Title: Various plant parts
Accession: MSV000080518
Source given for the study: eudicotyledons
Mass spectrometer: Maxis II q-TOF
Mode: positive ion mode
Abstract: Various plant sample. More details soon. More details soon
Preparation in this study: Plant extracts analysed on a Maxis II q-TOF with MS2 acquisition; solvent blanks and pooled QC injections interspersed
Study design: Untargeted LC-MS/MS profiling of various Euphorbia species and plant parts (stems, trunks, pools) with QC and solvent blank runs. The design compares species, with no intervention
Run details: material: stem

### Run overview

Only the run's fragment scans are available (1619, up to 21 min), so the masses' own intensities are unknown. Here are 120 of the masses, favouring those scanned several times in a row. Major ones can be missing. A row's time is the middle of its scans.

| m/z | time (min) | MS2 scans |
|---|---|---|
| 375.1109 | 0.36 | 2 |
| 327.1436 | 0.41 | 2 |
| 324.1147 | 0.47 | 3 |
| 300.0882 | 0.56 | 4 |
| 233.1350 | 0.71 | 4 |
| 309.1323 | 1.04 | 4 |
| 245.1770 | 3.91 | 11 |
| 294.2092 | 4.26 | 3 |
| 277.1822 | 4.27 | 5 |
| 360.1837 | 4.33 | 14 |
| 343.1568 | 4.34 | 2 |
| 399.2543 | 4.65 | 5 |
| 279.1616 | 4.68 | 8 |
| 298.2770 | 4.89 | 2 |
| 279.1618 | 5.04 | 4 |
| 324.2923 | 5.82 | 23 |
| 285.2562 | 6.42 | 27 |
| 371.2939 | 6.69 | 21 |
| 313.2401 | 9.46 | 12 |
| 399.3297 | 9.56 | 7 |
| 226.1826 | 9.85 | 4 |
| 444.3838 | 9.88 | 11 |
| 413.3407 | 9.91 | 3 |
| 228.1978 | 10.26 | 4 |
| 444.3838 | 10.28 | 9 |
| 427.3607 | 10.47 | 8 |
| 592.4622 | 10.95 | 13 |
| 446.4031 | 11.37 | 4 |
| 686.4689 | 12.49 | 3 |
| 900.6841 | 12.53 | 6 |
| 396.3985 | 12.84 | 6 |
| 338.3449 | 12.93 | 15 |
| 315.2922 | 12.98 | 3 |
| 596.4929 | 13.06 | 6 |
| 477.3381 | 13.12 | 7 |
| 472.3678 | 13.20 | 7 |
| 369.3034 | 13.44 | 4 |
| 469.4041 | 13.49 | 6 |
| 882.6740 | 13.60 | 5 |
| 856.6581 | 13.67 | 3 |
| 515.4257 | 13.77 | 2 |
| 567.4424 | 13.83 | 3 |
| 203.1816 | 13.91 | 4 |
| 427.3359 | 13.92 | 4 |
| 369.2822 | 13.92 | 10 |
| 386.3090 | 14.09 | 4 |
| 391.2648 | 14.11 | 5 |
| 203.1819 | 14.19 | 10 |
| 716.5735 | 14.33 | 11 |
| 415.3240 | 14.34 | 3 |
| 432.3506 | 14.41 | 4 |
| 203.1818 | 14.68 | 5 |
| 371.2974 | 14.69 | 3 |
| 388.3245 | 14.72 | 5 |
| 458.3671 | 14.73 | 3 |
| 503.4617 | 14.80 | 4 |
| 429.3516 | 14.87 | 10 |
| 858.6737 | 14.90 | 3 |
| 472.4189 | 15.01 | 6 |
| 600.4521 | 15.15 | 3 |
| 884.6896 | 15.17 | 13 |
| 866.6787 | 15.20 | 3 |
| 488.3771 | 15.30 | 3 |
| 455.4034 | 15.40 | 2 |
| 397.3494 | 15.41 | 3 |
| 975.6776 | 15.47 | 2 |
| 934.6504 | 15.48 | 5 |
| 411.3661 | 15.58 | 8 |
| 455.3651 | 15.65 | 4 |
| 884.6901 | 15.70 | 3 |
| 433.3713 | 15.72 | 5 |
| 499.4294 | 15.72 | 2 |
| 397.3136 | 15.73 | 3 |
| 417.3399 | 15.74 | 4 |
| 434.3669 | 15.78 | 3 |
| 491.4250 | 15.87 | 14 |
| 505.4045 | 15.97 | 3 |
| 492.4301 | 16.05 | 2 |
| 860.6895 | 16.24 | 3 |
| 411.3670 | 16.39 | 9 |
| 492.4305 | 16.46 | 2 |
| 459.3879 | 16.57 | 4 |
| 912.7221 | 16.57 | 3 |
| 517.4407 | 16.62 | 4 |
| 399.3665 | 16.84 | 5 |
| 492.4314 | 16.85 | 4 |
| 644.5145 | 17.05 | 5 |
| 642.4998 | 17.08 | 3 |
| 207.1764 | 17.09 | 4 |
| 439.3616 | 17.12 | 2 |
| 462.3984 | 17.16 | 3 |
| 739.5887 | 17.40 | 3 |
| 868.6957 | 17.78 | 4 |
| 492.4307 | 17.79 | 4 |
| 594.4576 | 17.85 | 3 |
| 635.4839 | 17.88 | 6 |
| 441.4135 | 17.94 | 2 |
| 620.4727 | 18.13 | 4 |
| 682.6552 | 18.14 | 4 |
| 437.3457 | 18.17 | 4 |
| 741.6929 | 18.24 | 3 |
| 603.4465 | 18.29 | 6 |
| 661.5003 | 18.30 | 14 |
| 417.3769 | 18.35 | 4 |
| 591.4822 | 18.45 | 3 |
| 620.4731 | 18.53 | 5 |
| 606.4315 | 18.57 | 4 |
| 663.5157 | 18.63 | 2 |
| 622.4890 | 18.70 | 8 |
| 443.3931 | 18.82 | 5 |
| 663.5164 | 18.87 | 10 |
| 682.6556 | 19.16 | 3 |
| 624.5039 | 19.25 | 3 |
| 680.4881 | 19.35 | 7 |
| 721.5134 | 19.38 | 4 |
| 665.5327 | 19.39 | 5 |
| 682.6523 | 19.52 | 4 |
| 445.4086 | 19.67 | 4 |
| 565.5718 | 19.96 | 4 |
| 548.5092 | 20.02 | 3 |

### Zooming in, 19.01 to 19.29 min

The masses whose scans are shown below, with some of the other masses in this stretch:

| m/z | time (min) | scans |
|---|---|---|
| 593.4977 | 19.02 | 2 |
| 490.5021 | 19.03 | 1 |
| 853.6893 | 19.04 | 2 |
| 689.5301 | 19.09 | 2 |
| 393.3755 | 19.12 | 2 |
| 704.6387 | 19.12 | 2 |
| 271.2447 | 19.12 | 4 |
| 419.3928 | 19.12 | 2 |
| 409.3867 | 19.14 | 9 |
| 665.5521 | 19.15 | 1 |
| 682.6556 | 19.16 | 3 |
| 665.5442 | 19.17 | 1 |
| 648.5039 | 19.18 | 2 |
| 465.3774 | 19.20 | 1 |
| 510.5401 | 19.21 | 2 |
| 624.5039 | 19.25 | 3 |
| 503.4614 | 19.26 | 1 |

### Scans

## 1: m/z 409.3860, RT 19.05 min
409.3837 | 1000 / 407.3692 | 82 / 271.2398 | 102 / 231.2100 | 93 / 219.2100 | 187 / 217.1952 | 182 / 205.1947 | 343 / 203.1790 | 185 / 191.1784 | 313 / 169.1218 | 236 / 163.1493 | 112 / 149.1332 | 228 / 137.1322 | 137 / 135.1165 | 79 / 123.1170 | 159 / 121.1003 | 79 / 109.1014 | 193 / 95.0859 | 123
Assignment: The ion is C30H49+. A better scan would help confirm this. Confidence 0.92.

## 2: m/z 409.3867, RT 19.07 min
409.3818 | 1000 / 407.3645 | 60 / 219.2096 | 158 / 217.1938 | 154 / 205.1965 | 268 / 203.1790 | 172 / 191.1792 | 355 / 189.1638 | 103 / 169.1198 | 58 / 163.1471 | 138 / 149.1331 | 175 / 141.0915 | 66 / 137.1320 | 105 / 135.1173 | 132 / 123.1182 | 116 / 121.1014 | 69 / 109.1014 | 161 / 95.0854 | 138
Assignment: Tentative composition C30H49+. A better scan would help confirm this. Confidence 0.81.

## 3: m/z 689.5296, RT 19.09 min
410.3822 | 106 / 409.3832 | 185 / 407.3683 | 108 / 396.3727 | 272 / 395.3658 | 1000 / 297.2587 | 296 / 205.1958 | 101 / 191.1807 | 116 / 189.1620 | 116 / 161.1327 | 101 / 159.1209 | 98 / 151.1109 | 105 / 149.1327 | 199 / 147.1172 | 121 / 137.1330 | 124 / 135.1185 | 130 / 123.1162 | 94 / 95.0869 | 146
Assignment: Low-mass fragments fit 137.1330 C10H17+, 95.0869 C7H11+. Formula: undetermined. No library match.

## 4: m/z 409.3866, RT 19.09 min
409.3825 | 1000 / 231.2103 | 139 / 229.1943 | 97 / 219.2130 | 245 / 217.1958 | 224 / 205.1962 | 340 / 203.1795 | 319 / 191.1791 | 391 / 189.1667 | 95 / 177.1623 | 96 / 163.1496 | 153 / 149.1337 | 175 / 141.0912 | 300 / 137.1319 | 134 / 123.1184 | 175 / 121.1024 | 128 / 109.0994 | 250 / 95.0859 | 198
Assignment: Tentative composition C30H49+. A better scan would help confirm this. Confidence 0.86.

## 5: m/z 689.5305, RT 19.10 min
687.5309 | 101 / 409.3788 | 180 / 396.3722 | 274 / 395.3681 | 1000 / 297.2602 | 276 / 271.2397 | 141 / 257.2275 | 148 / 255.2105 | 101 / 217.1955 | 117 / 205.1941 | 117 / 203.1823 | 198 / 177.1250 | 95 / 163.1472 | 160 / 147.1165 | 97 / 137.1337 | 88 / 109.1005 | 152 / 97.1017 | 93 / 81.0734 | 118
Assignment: Tentative composition C44H69N2O4+. This ion alone may not settle the call. Confidence 0.58.

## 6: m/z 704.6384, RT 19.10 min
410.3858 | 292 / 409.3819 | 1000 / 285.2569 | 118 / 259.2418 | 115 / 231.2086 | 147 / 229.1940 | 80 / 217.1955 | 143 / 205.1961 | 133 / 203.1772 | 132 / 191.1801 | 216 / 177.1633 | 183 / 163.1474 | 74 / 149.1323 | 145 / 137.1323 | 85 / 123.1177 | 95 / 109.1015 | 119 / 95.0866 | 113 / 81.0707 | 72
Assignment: Assigned product ions: 409.3819 C30H49+, 191.1801 C14H23+, 177.1633 C13H21+. Likely formula C48H78O2 ([M+NH4]+, ion C48H82NO2+). Confidence 0.91. Likely class: Prenol lipids.
Candidates for C48H78O2 [M+NH4]+, with the chance of each: C=C(C)C1CCC2(C)CCC3(C)C(CCC4C5(C)CCC(OC(=O)CCCCCCCC=CCC=CCC=CCC)C(C)(C)C5CCC43C)C12 (0.05); CCCCCC=CCC=CCC=CCCCCC(=O)OC1CCC2(C)C3=C(CCC2C1(C)C)C1(C)CCC(C(C)CCC=C(C)C)C1(C)CC3 (0.04); CCC=CCC=CCC=CCCCCCCCC(=O)OC1CCC2(C)C(CCC3(C)C2CC=C2C4C(C)C(C)CCC4(C)CCC23C)C1(C)C (0.04); none of these (0.87)

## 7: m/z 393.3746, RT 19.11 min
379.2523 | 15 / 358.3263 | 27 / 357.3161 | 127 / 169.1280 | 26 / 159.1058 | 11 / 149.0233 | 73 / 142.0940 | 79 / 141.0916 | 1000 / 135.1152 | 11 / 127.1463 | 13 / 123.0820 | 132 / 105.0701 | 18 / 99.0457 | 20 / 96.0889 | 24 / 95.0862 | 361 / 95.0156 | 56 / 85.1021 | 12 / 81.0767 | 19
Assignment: Peaks explained: 141.0916 C8H13O2+, 123.0820 C8H11O+, 95.0862 C7H11+. Likely formula C26H48O2 ([M+H]+, ion C26H49O2+). Confidence 0.73. Likely class: Fatty Acyls.

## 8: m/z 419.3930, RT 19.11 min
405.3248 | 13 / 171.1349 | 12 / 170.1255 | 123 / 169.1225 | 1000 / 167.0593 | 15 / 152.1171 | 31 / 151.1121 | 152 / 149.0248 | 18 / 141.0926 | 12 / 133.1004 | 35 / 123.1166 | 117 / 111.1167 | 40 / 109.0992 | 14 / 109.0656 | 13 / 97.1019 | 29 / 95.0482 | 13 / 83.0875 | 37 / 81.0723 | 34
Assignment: Fragment formulas: 169.1225 C10H17O2+, 151.1121 C10H15O+, 123.1166 C9H15+. Tentative composition C28H51O2+. Confidence 0.71.
Candidates for C28H50O2 [M+H]+, with the chance of each: [(Z)-octadec-9-enyl] 3-cyclohexyl-2-methylprop-2-enoate, CCCCCCCCC=CCCCCCCCCOC(=O)C(C)=CC1CCCCC1 (0.16); CCCCCCCCC=CCCCCCCCCOC(=O)C1C(C=C(C)C)C1(C)C (in silico) (0.09); none of these (0.75)

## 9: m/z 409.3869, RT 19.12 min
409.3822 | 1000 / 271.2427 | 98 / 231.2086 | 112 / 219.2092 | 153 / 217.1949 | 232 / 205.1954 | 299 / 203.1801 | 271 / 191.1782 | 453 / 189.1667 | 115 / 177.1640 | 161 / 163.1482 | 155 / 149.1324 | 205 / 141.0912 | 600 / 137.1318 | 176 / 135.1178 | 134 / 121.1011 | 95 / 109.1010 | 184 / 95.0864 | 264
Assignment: Tentative composition C30H49+. A better scan would help confirm this. Confidence 0.68.

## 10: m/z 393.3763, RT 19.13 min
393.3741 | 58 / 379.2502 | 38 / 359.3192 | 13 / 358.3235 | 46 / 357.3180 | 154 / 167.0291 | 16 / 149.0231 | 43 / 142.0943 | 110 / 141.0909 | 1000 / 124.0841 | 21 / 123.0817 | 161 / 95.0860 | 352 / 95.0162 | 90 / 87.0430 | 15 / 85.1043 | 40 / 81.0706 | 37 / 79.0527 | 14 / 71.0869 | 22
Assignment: Peaks explained: 141.0909 C8H13O2+, 95.0860 C7H11+. Likely formula C26H48O2 ([M+H]+, ion C26H49O2+). Confidence 0.72. Likely class: Fatty Acyls.

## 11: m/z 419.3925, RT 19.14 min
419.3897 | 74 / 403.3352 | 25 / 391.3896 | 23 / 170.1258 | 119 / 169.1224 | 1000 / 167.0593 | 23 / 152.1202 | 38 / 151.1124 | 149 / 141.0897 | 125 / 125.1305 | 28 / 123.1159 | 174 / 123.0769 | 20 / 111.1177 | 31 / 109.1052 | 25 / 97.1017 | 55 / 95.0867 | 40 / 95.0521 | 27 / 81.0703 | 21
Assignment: Assigned ions: 169.1224 C10H17O2+, 151.1124 C10H15O+, 141.0897 C8H13O2+, 123.1159 C9H15+, 97.1017 C7H13+. Tentative composition C28H51O2+. Confidence 0.71.
Candidates for C28H50O2 [M+H]+, with the chance of each: [(Z)-octadec-9-enyl] 3-cyclohexyl-2-methylprop-2-enoate, CCCCCCCCC=CCCCCCCCCOC(=O)C(C)=CC1CCCCC1 (0.16); CCCCCCCCC=CCCCCCCCCOC(=O)C1C(C=C(C)C)C1(C)C (in silico) (0.09); none of these (0.75)

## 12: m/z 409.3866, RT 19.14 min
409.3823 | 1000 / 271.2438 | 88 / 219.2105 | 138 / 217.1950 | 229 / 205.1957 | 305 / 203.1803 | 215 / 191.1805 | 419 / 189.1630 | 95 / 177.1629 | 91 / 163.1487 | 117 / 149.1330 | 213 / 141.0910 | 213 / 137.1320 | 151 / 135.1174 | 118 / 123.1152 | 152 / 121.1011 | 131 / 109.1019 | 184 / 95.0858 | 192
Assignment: Tentative composition C30H49+. A better scan would help confirm this. Confidence 0.67.

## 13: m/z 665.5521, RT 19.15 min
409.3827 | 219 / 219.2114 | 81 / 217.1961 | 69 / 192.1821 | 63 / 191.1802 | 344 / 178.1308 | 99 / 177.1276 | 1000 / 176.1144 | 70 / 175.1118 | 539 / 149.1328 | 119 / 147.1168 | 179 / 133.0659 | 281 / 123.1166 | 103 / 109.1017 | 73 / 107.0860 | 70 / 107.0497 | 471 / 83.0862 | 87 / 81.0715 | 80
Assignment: Low-mass fragments fit 109.1017 C8H13+, 107.0860 C8H11+, 83.0862 C6H11+, 81.0715 C6H9+. Formula candidates: C44H73O4+, score 0.49. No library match.

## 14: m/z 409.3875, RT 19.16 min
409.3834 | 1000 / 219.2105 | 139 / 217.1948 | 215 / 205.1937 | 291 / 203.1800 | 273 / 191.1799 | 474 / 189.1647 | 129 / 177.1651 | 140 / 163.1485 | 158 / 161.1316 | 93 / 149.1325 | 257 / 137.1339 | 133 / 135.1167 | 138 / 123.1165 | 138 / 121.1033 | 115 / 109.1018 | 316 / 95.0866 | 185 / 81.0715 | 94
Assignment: Low-mass fragments fit 163.1485 C12H19+, 137.1339 C10H17+, 109.1018 C8H13+, 95.0866 C7H11+, 81.0715 C6H9+. Formula candidates: C30H49+, score 0.37. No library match.

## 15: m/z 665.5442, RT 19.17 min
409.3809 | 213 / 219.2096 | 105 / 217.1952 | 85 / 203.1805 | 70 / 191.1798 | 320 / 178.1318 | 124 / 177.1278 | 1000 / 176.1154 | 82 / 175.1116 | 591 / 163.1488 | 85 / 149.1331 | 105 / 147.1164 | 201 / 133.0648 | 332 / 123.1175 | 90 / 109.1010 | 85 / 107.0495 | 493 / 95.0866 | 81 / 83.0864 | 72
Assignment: Low-mass fragments fit 163.1488 C12H19+, 123.1175 C9H15+, 95.0866 C7H11+, 83.0864 C6H11+. Formula: undetermined. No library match.

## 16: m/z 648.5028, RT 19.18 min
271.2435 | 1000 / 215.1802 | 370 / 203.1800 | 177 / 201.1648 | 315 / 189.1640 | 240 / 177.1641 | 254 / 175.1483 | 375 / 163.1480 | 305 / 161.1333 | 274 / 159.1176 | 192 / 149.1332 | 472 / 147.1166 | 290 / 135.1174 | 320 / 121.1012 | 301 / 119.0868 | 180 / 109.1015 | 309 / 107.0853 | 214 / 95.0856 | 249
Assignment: Assigned ions: 271.2435 C20H31+, 215.1802 C16H23+, 175.1483 C13H19+, 135.1174 C10H15+. Likely formula C42H62O4 ([M+NH4]+, ion C42H66NO4+). Confidence 0.98.
Candidates for C42H62O4 [M+NH4]+, with the chance of each: C=CC1(C)CCC2C(=CCC3C(C)(COC(=O)C(=O)OCC4(C)CCCC5(C)C6CCC(C)(C=C)CC6=CCC45)CCCC23C)C1 (in silico) (0.13); none of these (0.87)

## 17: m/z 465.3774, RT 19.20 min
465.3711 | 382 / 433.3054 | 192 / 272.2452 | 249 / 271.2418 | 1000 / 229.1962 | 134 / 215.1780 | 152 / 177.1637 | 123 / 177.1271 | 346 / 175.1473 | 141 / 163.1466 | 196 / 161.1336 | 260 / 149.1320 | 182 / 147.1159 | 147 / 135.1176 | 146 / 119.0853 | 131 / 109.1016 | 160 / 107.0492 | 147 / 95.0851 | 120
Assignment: Fragment formulas: 271.2418 C20H31+, 177.1271 C12H17O+. Tentative composition C32H49O2+. Confidence 0.62.

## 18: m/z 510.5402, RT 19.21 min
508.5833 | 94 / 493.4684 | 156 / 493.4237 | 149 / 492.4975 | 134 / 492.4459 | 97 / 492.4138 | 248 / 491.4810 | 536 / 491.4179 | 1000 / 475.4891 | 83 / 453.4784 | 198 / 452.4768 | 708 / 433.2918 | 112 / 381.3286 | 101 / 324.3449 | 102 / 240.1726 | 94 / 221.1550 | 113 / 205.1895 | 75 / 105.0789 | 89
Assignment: Formula: undetermined. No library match.

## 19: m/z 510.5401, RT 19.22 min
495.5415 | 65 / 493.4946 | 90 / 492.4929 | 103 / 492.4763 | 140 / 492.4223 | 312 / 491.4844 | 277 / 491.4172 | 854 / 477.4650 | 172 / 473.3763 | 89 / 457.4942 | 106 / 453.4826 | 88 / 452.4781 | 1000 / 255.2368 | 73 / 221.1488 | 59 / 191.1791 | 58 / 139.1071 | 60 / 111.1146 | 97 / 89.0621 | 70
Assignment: Formula: undetermined. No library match.

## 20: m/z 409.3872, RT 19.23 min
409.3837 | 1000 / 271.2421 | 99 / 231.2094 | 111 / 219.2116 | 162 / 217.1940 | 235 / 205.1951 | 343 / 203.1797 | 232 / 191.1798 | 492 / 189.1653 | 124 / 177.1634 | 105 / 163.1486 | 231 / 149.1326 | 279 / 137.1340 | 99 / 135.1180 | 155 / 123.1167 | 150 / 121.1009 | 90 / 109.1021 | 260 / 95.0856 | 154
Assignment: Tentative composition C30H49+. A better scan would help confirm this. Confidence 0.71.

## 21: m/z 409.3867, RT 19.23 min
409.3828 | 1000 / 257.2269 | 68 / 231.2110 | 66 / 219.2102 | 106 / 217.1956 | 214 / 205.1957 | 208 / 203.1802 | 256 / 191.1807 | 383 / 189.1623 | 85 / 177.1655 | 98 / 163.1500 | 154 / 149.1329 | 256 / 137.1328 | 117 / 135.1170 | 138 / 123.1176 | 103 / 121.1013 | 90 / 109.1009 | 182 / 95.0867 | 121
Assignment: Tentative composition C30H49+. A better scan would help confirm this. Confidence 0.74.

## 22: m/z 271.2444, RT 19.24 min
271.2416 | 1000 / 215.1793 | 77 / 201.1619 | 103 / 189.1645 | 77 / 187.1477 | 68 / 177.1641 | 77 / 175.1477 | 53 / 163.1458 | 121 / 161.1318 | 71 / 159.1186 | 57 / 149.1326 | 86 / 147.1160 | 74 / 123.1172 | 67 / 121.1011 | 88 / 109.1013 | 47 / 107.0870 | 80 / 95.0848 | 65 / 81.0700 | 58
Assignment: Neutral losses: C4H8 to 215.1793. Peaks explained: 215.1793 C16H23+, 201.1619 C15H21+, 189.1645 C14H21+, 107.0870 C8H11+. Tentative composition C20H31+. Confidence 0.80.

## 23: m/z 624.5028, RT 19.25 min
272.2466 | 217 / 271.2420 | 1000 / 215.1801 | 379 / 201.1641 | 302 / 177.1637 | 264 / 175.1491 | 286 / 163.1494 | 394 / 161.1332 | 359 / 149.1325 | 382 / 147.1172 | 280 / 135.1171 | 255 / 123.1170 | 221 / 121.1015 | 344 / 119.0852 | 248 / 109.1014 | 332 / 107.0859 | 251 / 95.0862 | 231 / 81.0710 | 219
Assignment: Assigned ions: 271.2420 C20H31+, 215.1801 C16H23+, 163.1494 C12H19+. Likely formula C40H62O4 ([M+NH4]+, ion C40H66NO4+). Confidence 0.94. Likely class: Prenol lipids.

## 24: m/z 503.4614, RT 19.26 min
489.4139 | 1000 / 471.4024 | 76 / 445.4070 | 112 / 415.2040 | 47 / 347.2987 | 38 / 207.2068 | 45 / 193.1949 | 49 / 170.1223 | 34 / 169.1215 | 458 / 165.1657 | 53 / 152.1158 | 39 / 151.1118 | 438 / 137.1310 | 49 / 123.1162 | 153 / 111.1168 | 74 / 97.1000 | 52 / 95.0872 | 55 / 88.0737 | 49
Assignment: Tentative composition C32H59N2O2+. This ion alone may not settle the call. Confidence 0.63.

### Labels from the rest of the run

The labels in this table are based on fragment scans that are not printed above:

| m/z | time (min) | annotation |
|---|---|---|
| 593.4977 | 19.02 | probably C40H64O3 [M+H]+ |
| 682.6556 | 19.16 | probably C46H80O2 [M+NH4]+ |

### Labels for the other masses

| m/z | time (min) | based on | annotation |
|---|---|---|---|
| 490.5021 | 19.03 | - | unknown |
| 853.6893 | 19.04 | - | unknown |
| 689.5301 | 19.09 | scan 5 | tentatively C44H69N2O4+ |
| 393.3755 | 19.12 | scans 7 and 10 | probably C26H48O2 [M+H]+ |
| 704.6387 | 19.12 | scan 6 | probably C48H78O2 [M+NH4]+ |
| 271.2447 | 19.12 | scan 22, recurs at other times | tentatively C20H31+ (perhaps background, or a peak's tail) |
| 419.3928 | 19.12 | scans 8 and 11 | tentatively C28H51O2+ |
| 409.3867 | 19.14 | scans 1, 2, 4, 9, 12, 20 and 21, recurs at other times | probably C30H49+ (perhaps background, or a peak's tail) |
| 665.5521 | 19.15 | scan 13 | unknown |
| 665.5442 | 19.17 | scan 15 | unknown |
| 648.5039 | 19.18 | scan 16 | probably C42H62O4 [M+NH4]+ |
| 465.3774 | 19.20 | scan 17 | tentatively C32H49O2+ |
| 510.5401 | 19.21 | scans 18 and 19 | unknown |
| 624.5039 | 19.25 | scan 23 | probably C40H62O4 [M+NH4]+ |
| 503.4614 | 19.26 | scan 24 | tentatively C32H59N2O2+ |